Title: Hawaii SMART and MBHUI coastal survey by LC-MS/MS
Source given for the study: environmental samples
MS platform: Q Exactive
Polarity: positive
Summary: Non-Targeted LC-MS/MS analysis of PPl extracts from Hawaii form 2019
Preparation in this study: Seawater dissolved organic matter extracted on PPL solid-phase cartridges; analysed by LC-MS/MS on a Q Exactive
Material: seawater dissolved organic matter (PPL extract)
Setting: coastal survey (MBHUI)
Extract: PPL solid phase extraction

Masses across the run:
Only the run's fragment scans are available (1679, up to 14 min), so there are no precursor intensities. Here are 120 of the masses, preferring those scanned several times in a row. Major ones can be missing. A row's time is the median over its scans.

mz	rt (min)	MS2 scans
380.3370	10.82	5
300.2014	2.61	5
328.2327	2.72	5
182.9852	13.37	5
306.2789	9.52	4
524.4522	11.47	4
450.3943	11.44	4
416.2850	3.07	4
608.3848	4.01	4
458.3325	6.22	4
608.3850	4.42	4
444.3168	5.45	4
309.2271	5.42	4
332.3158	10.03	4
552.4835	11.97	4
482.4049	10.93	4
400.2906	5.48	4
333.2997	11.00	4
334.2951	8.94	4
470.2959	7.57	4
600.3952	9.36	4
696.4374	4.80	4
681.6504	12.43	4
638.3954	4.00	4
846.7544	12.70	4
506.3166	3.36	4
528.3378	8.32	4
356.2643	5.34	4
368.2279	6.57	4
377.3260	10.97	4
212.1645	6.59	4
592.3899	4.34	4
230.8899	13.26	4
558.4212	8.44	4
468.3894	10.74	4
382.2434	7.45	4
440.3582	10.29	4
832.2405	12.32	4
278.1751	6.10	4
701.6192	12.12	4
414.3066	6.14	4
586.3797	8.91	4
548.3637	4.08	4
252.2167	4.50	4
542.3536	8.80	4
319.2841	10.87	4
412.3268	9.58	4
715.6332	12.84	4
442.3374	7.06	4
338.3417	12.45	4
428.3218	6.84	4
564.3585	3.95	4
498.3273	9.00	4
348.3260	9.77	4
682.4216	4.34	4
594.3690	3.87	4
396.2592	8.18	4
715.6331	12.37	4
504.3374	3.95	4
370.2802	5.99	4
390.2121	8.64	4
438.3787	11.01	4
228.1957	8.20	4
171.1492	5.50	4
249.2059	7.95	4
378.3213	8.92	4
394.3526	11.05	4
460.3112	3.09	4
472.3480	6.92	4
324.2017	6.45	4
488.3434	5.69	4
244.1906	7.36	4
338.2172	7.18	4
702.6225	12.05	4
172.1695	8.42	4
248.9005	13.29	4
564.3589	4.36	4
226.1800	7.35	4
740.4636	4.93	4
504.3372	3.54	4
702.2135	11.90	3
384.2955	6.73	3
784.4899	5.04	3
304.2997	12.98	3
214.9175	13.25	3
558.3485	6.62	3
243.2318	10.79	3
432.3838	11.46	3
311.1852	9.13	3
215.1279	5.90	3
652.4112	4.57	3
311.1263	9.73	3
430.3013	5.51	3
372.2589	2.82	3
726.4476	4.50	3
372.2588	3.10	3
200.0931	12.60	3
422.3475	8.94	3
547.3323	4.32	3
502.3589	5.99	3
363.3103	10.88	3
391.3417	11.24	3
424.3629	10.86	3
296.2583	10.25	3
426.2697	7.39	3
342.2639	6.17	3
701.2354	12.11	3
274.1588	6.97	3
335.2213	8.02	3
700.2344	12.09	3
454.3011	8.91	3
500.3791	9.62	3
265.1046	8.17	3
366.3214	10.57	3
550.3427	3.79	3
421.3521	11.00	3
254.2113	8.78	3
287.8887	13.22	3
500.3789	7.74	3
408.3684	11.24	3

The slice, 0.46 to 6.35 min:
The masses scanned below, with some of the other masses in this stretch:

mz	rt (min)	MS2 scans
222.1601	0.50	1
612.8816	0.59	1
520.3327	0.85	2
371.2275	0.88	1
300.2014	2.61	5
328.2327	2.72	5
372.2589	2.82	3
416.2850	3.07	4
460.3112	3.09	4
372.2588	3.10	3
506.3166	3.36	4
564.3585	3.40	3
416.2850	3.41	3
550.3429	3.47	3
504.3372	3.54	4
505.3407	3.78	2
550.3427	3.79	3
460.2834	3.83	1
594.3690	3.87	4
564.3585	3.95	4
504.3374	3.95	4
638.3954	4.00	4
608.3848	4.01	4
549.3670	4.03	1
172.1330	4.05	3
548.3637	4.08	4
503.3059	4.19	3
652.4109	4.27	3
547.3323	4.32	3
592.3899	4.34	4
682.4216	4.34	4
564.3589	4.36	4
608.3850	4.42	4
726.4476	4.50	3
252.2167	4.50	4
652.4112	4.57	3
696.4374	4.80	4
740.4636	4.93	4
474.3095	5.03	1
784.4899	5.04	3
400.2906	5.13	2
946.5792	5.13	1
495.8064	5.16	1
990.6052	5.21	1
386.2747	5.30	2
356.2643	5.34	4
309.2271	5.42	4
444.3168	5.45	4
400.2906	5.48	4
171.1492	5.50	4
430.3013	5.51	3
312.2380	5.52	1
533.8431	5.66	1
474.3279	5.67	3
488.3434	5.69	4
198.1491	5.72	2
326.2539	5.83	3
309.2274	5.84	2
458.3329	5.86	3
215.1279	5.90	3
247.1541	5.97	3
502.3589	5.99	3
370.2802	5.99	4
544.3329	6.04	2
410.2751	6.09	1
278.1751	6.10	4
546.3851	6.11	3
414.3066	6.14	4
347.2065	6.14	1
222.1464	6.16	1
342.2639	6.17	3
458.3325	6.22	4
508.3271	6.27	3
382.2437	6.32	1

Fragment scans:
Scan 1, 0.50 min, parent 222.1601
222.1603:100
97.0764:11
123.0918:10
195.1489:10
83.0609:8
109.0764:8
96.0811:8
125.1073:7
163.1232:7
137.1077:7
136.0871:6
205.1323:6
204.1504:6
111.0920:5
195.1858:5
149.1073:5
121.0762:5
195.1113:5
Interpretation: Best ion formula, uncertain: C12H20N3O+.
Annotated peaks: 222.1603: C12H20N3O+ (precursor) | 204.1504: C12H18N3+ (H2O lost) | 195.1489: C11H19N2O+ (HCN lost) | 163.1232: C10H15N2+ (C2H5NO lost) | 149.1073: C9H13N2+ (C3H7NO lost) | 137.1077: C8H13N2+ (C4H7NO lost) | 136.0871: C7H10N3+ (C5H10O lost) | 125.1073: C7H13N2+ (C5H7NO lost) | 123.0918: C7H11N2+ (C5H9NO lost) | 121.0762: C7H9N2+ (C5H11NO lost) | 111.0920: C6H11N2+ (C6H9NO lost) | 109.0764: C6H9N2+ (C6H11NO lost) | 97.0764: C5H9N2+ (C7H11NO lost) | 96.0811: C6H10N+ (C6H10N2O lost) | 83.0609: C4H7N2+ (C8H13NO lost)

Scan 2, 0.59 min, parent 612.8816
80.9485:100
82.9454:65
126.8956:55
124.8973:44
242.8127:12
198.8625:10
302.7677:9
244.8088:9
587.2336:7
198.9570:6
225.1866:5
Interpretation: Reads as inorganic or metal-containing ion.

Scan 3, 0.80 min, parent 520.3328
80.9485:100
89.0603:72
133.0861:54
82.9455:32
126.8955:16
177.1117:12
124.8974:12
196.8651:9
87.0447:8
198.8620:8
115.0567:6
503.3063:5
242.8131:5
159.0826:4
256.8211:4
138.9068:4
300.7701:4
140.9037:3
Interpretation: The ion is C22H50NO12+. Much of the strong signal is not assigned to this ion.

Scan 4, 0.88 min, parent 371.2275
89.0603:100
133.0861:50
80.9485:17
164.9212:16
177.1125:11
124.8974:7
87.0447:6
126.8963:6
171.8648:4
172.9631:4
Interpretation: [M+H]+ of C16H34O9, probably Octaethylene glycol, OCCOCCOCCOCCOCCOCCOCCOCCO. Likely class: Organooxygen compounds.
Annotated peaks: 177.1125: C8H17O4+ (C8H18O5 lost) | 133.0861: C6H13O3+ | 89.0603: C4H9O2+ | 87.0447: C4H7O2+
Structure candidates for C16H34O9 [M+H]+, most likely first: 0.89 Octaethylene glycol, OCCOCCOCCOCCOCCOCCOCCOCCO | 0.11 something else

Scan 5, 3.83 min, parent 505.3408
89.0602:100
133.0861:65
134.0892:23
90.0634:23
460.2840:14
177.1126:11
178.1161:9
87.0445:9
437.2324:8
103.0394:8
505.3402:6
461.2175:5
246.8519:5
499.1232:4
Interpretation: C22H50NO11+; most likely C22H46O11 as [M+NH4]+. No structure assigned. What was isolated is the M+1 isotope of that ion.

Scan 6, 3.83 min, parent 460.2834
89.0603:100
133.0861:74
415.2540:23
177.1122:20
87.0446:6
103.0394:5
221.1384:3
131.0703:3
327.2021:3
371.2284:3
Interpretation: Low-mass fragments fit 133.0861 C6H13O3+, 103.0394 C4H7O3+, 89.0603 C4H9O2+, 87.0446 C4H7O2+. Formula candidates: C22H42N3O5S+ 0.08.

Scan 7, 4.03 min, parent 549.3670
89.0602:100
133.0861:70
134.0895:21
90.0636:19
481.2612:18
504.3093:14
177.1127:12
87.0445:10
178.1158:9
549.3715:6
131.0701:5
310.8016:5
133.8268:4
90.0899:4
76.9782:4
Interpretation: Best ion formula, uncertain: C24H54NO12+. What was isolated is the M+1 isotope of that ion.

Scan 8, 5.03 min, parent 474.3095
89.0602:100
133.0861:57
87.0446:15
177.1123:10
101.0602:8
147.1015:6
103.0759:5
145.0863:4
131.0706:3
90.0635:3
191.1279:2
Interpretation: Low-mass fragments fit 133.0861 C6H13O3+, 103.0759 C5H11O2+, 101.0602 C5H9O2+, 89.0602 C4H9O2+, 87.0446 C4H7O2+.

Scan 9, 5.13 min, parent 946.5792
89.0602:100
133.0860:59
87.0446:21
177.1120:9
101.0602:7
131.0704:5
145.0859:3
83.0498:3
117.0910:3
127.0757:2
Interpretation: C41H88NO22+; most likely C41H84O22 as [M+NH4]+. No structure assigned.
Annotated peaks: 177.1120: C8H17O4+ | 133.0860: C6H13O3+ | 131.0704: C6H11O3+ | 101.0602: C5H9O2+ | 89.0602: C4H9O2+ | 87.0446: C4H7O2+

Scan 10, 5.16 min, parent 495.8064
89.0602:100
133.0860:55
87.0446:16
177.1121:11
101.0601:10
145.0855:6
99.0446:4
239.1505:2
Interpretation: Low-mass fragments fit 133.0860 C6H13O3+, 101.0601 C5H9O2+, 89.0602 C4H9O2+, 87.0446 C4H7O2+.

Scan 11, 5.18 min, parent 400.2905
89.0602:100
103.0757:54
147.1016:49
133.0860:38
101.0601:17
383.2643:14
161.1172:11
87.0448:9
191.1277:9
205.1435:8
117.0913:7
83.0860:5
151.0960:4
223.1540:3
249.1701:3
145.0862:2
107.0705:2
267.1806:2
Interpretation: C18H42NO8+; most likely C18H38O8 as [M+NH4]+. No structure assigned. Likely class: Organooxygen compounds.
Annotated peaks: 383.2643: C18H39O8+ (NH3 lost) | 205.1435: C10H21O4+ | 191.1277: C9H19O4+ | 161.1172: C8H17O3+ | 151.0960: C6H15O4+ | 147.1016: C7H15O3+ | 133.0860: C6H13O3+ | 117.0913: C6H13O2+ | 103.0757: C5H11O2+ | 101.0601: C5H9O2+ | 89.0602: C4H9O2+ | 87.0448: C4H7O2+ | 83.0860: C6H11+

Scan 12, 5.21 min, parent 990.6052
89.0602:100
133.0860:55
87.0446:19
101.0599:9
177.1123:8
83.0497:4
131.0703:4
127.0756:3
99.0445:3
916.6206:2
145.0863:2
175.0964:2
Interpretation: Low-mass fragments fit 133.0860 C6H13O3+, 101.0599 C5H9O2+, 89.0602 C4H9O2+, 87.0446 C4H7O2+.

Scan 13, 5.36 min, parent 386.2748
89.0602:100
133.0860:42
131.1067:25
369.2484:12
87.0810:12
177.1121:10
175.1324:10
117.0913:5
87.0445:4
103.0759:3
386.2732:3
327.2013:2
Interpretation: [M+NH4]+ of C17H36O8; best candidate, uncertain: CCCOCCOCCOCCOCCOCCOCCOCCO. Likely class: Organooxygen compounds.
Annotated peaks: 386.2732: C17H40NO8+ (precursor) | 369.2484: C17H37O8+ (NH3 lost) | 177.1121: C8H17O4+ | 133.0860: C6H13O3+ | 131.1067: C7H15O2+ | 117.0913: C6H13O2+ | 89.0602: C4H9O2+ | 87.0810: C5H11O+
Structure candidates for C17H36O8 [M+NH4]+, most likely first: 0.63 CCCOCCOCCOCCOCCOCCOCCOCCO | 0.06 CC(C)OCCOCCOCCOCCOCCOCCOCCO | 0.31 something else

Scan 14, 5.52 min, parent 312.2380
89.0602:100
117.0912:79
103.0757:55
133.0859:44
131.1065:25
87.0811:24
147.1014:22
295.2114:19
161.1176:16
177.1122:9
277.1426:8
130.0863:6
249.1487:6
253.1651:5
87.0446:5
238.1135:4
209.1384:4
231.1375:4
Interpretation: Best ion formula, uncertain: C14H34NO6+. This ion alone may not settle the call.
Annotated peaks: 253.1651: C11H25O6+ (C3H9N lost) | 209.1384: C9H21O5+ (C5H13NO lost) | 161.1176: C8H17O3+ | 147.1014: C7H15O3+ | 133.0859: C6H13O3+ | 131.1065: C7H15O2+ | 117.0912: C6H13O2+ | 103.0757: C5H11O2+ | 89.0602: C4H9O2+ | 87.0811: C5H11O+ | 87.0446: C4H7O2+

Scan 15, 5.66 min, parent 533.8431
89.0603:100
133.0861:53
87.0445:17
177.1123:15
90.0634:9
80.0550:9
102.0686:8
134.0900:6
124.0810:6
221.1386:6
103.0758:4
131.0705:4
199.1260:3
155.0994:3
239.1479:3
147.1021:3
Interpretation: Low-mass fragments fit 133.0861 C6H13O3+, 89.0603 C4H9O2+, 87.0445 C4H7O2+.

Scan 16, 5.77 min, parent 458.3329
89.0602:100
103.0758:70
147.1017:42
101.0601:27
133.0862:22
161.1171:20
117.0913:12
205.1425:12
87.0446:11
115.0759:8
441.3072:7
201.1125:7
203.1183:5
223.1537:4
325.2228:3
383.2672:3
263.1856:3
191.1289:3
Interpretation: C21H48NO9+; most likely C21H44O9 as [M+NH4]+. No structure assigned.
Annotated peaks: 441.3072: C21H45O9+ (NH3 lost) | 201.1125: C10H17O4+ | 161.1171: C8H17O3+ | 147.1017: C7H15O3+ | 133.0862: C6H13O3+ | 117.0913: C6H13O2+ | 115.0759: C6H11O2+ | 103.0758: C5H11O2+ | 101.0601: C5H9O2+ | 89.0602: C4H9O2+ | 87.0446: C4H7O2+

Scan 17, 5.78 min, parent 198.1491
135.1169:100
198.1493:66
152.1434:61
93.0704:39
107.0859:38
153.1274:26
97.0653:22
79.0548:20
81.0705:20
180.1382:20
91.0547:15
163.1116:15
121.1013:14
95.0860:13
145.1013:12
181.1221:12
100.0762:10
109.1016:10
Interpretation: The ion is C11H20NO2+.
Annotated peaks: 198.1493: C11H20NO2+ (precursor) | 181.1221: C11H17O2+ (NH3 lost) | 180.1382: C11H18NO+ (H2O lost) | 163.1116: C11H15O+ (H2O + NH3 lost) | 153.1274: C10H17O+ (CH3NO lost) | 152.1434: C10H18N+ (CH2O2 lost) | 145.1013: C11H13+ (2 H2O + NH3 lost) | 135.1169: C10H15+ (CH5NO2 lost) | 121.1013: C9H13+ (C2H7NO2 lost) | 109.1016: C8H13+ (C3H7NO2 lost) | 107.0859: C8H11+ (C3H9NO2 lost) | 100.0762: C5H10NO+ (C6H10O lost) | 97.0653: C6H9O+ (C5H11NO lost) | 95.0860: C7H11+ (C4H9NO2 lost) | 93.0704: C7H9+ (C4H11NO2 lost) | 91.0547: C7H7+ | 81.0705: C6H9+ (C5H11NO2 lost) | 79.0548: C6H7+ (C5H13NO2 lost)

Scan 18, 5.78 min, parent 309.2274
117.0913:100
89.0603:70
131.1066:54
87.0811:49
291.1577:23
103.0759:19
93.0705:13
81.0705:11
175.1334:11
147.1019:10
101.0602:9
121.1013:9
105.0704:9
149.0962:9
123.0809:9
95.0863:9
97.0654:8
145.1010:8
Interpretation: C15H33O6+; most likely C15H32O6 as [M+H]+. No structure assigned.
Annotated peaks: 175.1334: C9H19O3+ (C6H14O3 lost) | 149.0962: C10H13O+ | 147.1019: C7H15O3+ (C8H18O3 lost) | 145.1010: C11H13+ | 131.1066: C7H15O2+ (C8H18O4 lost) | 123.0809: C8H11O+ | 121.1013: C9H13+ | 117.0913: C6H13O2+ (C9H20O4 lost) | 105.0704: C8H9+ | 103.0759: C5H11O2+ | 101.0602: C5H9O2+ | 97.0654: C6H9O+ | 95.0863: C7H11+ | 93.0705: C7H9+ | 89.0603: C4H9O2+ | 87.0811: C5H11O+ | 81.0705: C6H9+

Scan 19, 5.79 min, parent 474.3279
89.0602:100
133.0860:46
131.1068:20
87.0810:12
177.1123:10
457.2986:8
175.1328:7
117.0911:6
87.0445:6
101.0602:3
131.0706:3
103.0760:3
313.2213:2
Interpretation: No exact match. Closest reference: undecaethylene glycol, OCCOCCOCCOCCOCCOCCOCCOCCOCCOCCOCCO ([M+NH4]+ 520.3328), shifted by -46.0055 (-CH2O2). Formula C21H44O10, [M+NH4]+. The scaffold is a hypothesis.
Annotated peaks: 177.1123: C8H17O4+ | 175.1328: C9H19O3+ | 133.0860: C6H13O3+ | 131.1068: C7H15O2+ | 131.0706: C6H11O3+ | 89.0602: C4H9O2+ | 87.0810: C5H11O+ | 87.0445: C4H7O2+

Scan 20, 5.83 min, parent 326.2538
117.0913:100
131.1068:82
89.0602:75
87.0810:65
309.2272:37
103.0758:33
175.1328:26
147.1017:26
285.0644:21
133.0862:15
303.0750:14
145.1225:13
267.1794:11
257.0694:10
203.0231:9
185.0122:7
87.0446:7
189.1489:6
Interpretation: Appears at about the same time as scan 18, and together they fit one molecule, C15H32O6, as [M+H]+ there and [M+NH4]+ here. The ion is then C15H36NO6+.
Annotated peaks: 309.2272: C15H33O6+ (NH3 lost) | 175.1328: C9H19O3+ | 147.1017: C7H15O3+ | 145.1225: C8H17O2+ | 133.0862: C6H13O3+ | 131.1068: C7H15O2+ | 117.0913: C6H13O2+ | 103.0758: C5H11O2+ | 89.0602: C4H9O2+ | 87.0810: C5H11O+ | 87.0446: C4H7O2+

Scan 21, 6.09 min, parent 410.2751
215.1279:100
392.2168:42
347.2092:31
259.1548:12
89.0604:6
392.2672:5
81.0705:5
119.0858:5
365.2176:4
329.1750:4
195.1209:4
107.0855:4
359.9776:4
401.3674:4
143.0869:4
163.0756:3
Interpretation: C19H40NO8+; most likely C19H36O8 as [M+NH4]+. No structure assigned.
Annotated peaks: 365.2176: C17H33O8+ (C2H7N lost) | 215.1279: C11H19O4+ | 119.0858: C9H11+ | 89.0604: C4H9O2+ | 81.0705: C6H9+

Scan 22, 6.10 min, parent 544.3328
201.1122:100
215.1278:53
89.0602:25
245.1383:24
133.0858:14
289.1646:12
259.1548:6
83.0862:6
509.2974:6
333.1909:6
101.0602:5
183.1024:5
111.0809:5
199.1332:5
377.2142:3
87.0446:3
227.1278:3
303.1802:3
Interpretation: Tentatively O=C(CCCCCCC(=O)OCCOCCOCCOCCO)OCCOCCOCCOCCO or a related isomer (C24H46O12, [M+NH4]+).
Annotated peaks: 509.2974: C24H45O11+ (H2O + NH3 lost) | 289.1646: C14H25O6+ | 259.1548: C13H23O5+ | 245.1383: C12H21O5+ | 215.1278: C11H19O4+ | 201.1122: C10H17O4+ | 199.1332: C11H19O3+ | 183.1024: C10H15O3+ | 133.0858: C6H13O3+ | 111.0809: C7H11O+ | 101.0602: C5H9O2+ | 89.0602: C4H9O2+ | 83.0862: C6H11+
Structure candidates for C24H46O12 [M+NH4]+, most likely first: 0.11 O=C(CCCCCCC(=O)OCCOCCOCCOCCO)OCCOCCOCCOCCO | 0.89 something else

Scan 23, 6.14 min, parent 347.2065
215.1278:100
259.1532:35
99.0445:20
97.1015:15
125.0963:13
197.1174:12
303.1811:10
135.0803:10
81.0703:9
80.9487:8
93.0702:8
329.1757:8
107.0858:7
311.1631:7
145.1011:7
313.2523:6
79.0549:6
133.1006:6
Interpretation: Tentatively 1,4,7,10,13-pentaoxacyclodocosane-14,22-dione, O=C1CCCCCCCC(=O)OCCOCCOCCOCCO1 or a related isomer (C17H30O7, [M+H]+).
Annotated peaks: 303.1811: C15H27O6+ (C2H4O lost) | 215.1278: C11H19O4+ (C6H12O3 lost) | 197.1174: C11H17O3+ (C6H14O4 lost) | 145.1011: C11H13+ | 135.0803: C9H11O+ | 133.1006: C10H13+ | 125.0963: C8H13O+ | 107.0858: C8H11+ | 99.0445: C5H7O2+ | 97.1015: C7H13+ | 93.0702: C7H9+ | 81.0703: C6H9+ | 79.0549: C6H7+
Structure candidates, most likely first: 0.27 1,4,7,10,13-pentaoxacyclodocosane-14,22-dione, O=C1CCCCCCCC(=O)OCCOCCOCCOCCO1 as [M+H]+ | 0.06 bis[2-(2-hydroxyethoxy)ethyl] nonanedioate, O=C(CCCCCCCC(=O)OCCOCCO)OCCOCCO as [M+H-H2O]+ | 0.67 something else

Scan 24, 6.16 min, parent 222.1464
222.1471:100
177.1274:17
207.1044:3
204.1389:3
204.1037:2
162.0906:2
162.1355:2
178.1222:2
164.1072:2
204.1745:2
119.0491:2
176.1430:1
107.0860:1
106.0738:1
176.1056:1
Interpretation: The ion is C11H21NNaO2+. This ion alone may not settle the call.

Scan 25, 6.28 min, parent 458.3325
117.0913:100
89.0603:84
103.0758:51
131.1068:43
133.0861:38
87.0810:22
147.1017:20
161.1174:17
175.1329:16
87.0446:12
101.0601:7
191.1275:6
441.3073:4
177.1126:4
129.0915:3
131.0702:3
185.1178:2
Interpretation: C21H48NO9+; most likely C21H44O9 as [M+NH4]+. No structure assigned. Likely class: Organooxygen compounds.
Annotated peaks: 441.3073: C21H45O9+ (NH3 lost) | 191.1275: C9H19O4+ | 177.1126: C8H17O4+ | 175.1329: C9H19O3+ | 161.1174: C8H17O3+ | 147.1017: C7H15O3+ | 133.0861: C6H13O3+ | 131.1068: C7H15O2+ | 117.0913: C6H13O2+ | 103.0758: C5H11O2+ | 101.0601: C5H9O2+ | 89.0603: C4H9O2+ | 87.0810: C5H11O+ | 87.0446: C4H7O2+

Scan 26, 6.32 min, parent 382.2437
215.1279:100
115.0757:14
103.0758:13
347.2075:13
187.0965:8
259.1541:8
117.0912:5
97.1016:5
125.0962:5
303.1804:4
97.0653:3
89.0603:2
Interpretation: C17H36NO8+; most likely C17H32O8 as [M+NH4]+. No structure assigned. Much of the strong signal is not assigned to this ion.

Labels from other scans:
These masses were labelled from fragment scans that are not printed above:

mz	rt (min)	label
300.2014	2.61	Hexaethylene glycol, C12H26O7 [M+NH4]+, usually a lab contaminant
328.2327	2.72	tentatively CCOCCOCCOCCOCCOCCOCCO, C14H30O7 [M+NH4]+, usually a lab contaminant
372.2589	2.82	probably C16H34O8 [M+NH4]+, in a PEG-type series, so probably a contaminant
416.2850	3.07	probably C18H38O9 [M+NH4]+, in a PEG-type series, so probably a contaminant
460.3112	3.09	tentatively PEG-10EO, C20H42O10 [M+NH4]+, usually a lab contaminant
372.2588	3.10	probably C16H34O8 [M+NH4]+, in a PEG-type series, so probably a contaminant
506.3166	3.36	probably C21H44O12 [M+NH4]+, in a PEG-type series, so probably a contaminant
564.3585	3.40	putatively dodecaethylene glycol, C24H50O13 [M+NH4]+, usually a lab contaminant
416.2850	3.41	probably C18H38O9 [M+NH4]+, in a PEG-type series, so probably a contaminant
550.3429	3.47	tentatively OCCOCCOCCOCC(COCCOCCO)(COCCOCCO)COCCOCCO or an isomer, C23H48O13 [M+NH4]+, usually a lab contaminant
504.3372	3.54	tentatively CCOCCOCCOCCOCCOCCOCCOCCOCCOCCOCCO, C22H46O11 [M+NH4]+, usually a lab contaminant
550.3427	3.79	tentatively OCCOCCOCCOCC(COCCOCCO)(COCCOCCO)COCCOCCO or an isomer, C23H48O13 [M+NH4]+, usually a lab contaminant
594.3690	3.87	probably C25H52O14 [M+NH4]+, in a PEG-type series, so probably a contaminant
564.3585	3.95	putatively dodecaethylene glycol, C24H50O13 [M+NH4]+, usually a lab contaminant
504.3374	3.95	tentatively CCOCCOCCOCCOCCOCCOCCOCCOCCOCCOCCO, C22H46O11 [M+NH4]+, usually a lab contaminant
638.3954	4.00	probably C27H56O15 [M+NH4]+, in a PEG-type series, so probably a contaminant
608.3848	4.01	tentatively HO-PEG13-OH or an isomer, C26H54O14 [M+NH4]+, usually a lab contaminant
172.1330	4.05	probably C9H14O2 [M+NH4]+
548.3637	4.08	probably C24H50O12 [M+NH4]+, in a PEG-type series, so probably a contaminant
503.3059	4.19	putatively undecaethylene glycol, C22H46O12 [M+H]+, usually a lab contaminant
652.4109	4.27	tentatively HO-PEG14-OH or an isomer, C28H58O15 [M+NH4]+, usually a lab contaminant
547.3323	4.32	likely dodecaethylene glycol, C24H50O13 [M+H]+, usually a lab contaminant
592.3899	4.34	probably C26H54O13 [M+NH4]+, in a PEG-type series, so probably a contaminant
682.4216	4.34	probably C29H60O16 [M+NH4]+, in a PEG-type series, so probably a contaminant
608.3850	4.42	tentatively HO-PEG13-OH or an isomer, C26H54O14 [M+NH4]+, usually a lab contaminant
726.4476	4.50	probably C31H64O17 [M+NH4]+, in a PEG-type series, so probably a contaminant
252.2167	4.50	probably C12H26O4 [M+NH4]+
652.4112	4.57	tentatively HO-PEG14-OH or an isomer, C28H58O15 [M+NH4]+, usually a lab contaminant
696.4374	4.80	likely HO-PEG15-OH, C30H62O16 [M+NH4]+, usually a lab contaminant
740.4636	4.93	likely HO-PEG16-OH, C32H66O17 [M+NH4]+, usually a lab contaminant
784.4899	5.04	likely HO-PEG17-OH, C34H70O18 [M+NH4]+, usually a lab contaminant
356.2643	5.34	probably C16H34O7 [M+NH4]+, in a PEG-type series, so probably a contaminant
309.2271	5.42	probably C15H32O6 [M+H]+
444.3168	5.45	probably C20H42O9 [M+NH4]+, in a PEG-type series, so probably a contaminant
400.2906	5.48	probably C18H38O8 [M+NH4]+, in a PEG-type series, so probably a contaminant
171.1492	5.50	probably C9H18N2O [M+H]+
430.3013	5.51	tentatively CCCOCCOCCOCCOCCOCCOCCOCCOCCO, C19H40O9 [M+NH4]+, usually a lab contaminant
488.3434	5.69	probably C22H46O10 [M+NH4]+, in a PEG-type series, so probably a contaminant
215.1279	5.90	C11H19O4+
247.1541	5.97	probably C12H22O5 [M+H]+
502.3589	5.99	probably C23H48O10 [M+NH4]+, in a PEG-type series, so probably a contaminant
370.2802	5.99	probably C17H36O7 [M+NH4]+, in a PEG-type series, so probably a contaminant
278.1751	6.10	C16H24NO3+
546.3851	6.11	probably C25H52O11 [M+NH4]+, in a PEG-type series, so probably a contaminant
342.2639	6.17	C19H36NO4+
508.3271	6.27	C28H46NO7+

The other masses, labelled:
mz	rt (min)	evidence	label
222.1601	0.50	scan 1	tentatively C12H20N3O+
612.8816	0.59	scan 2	probably an inorganic or metal-containing ion
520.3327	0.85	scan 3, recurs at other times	probably C22H50NO12+ (the spectrum may be mixed) (perhaps background, or a peak's tail)
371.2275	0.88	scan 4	likely Octaethylene glycol, C16H34O9 [M+H]+, usually a lab contaminant
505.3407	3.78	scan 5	perhaps an isotope peak of C22H50NO11+
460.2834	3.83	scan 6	not assigned
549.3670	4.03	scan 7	perhaps an isotope peak of C24H54NO12+
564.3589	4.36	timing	probably [M+NH4]+ of the molecule that gives 547.3323 (likely dodecaethylene glycol), usually a lab contaminant
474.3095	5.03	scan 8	not assigned
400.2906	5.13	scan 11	probably C18H38O8 [M+NH4]+, in a PEG-type series, so probably a contaminant
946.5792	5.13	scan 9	probably C41H84O22 [M+NH4]+, in a PEG-type series, so probably a contaminant
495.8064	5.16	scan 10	not assigned
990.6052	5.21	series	likely an ethoxylated polymer, one of a series with steps of C2H4O
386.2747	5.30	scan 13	tentatively CCCOCCOCCOCCOCCOCCOCCOCCO, C17H36O8 [M+NH4]+, usually a lab contaminant
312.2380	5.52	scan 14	tentatively C14H34NO6+, in a PEG-type series, so probably a contaminant
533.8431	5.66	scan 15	not assigned
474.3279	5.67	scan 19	probably C21H44O10 [M+NH4]+, in a PEG-type series, so probably a contaminant
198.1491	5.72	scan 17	C11H20NO2+
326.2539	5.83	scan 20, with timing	probably [M+NH4]+ of the molecule that gives 309.2274 (C15H32O6)
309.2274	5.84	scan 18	probably C15H32O6 [M+H]+
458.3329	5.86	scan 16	probably C21H44O9 [M+NH4]+, in a PEG-type series, so probably a contaminant
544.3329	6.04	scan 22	tentatively O=C(CCCCCCC(=O)OCCOCCOCCOCCO)OCCOCCOCCOCCO or an isomer, C24H46O12 [M+NH4]+, usually a lab contaminant
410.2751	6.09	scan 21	probably C19H36O8 [M+NH4]+
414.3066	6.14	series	likely an ethoxylated polymer, one of a series with steps of C2H4O
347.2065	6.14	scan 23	tentatively 1,4,7,10,13-pentaoxacyclodocosane-14,22-dione or an isomer, C17H30O7 [M+H]+, usually a lab contaminant
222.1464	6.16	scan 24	probably C11H21NNaO2+
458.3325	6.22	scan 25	probably C21H44O9 [M+NH4]+, in a PEG-type series, so probably a contaminant
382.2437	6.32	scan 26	probably C17H32O8 [M+NH4]+ (the spectrum may be mixed), in a PEG-type series, so probably a contaminant

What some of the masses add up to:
- At 4.32 min, 2 masses probably come from one molecule, likely dodecaethylene glycol (C24H50O13), usually a lab contaminant: 547.3323 [M+H]+ and 564.3589 [M+NH4]+.
- At 5.84 min, 2 masses probably come from one molecule, C15H32O6: 309.2274 [M+H]+ and 326.2539 [M+NH4]+.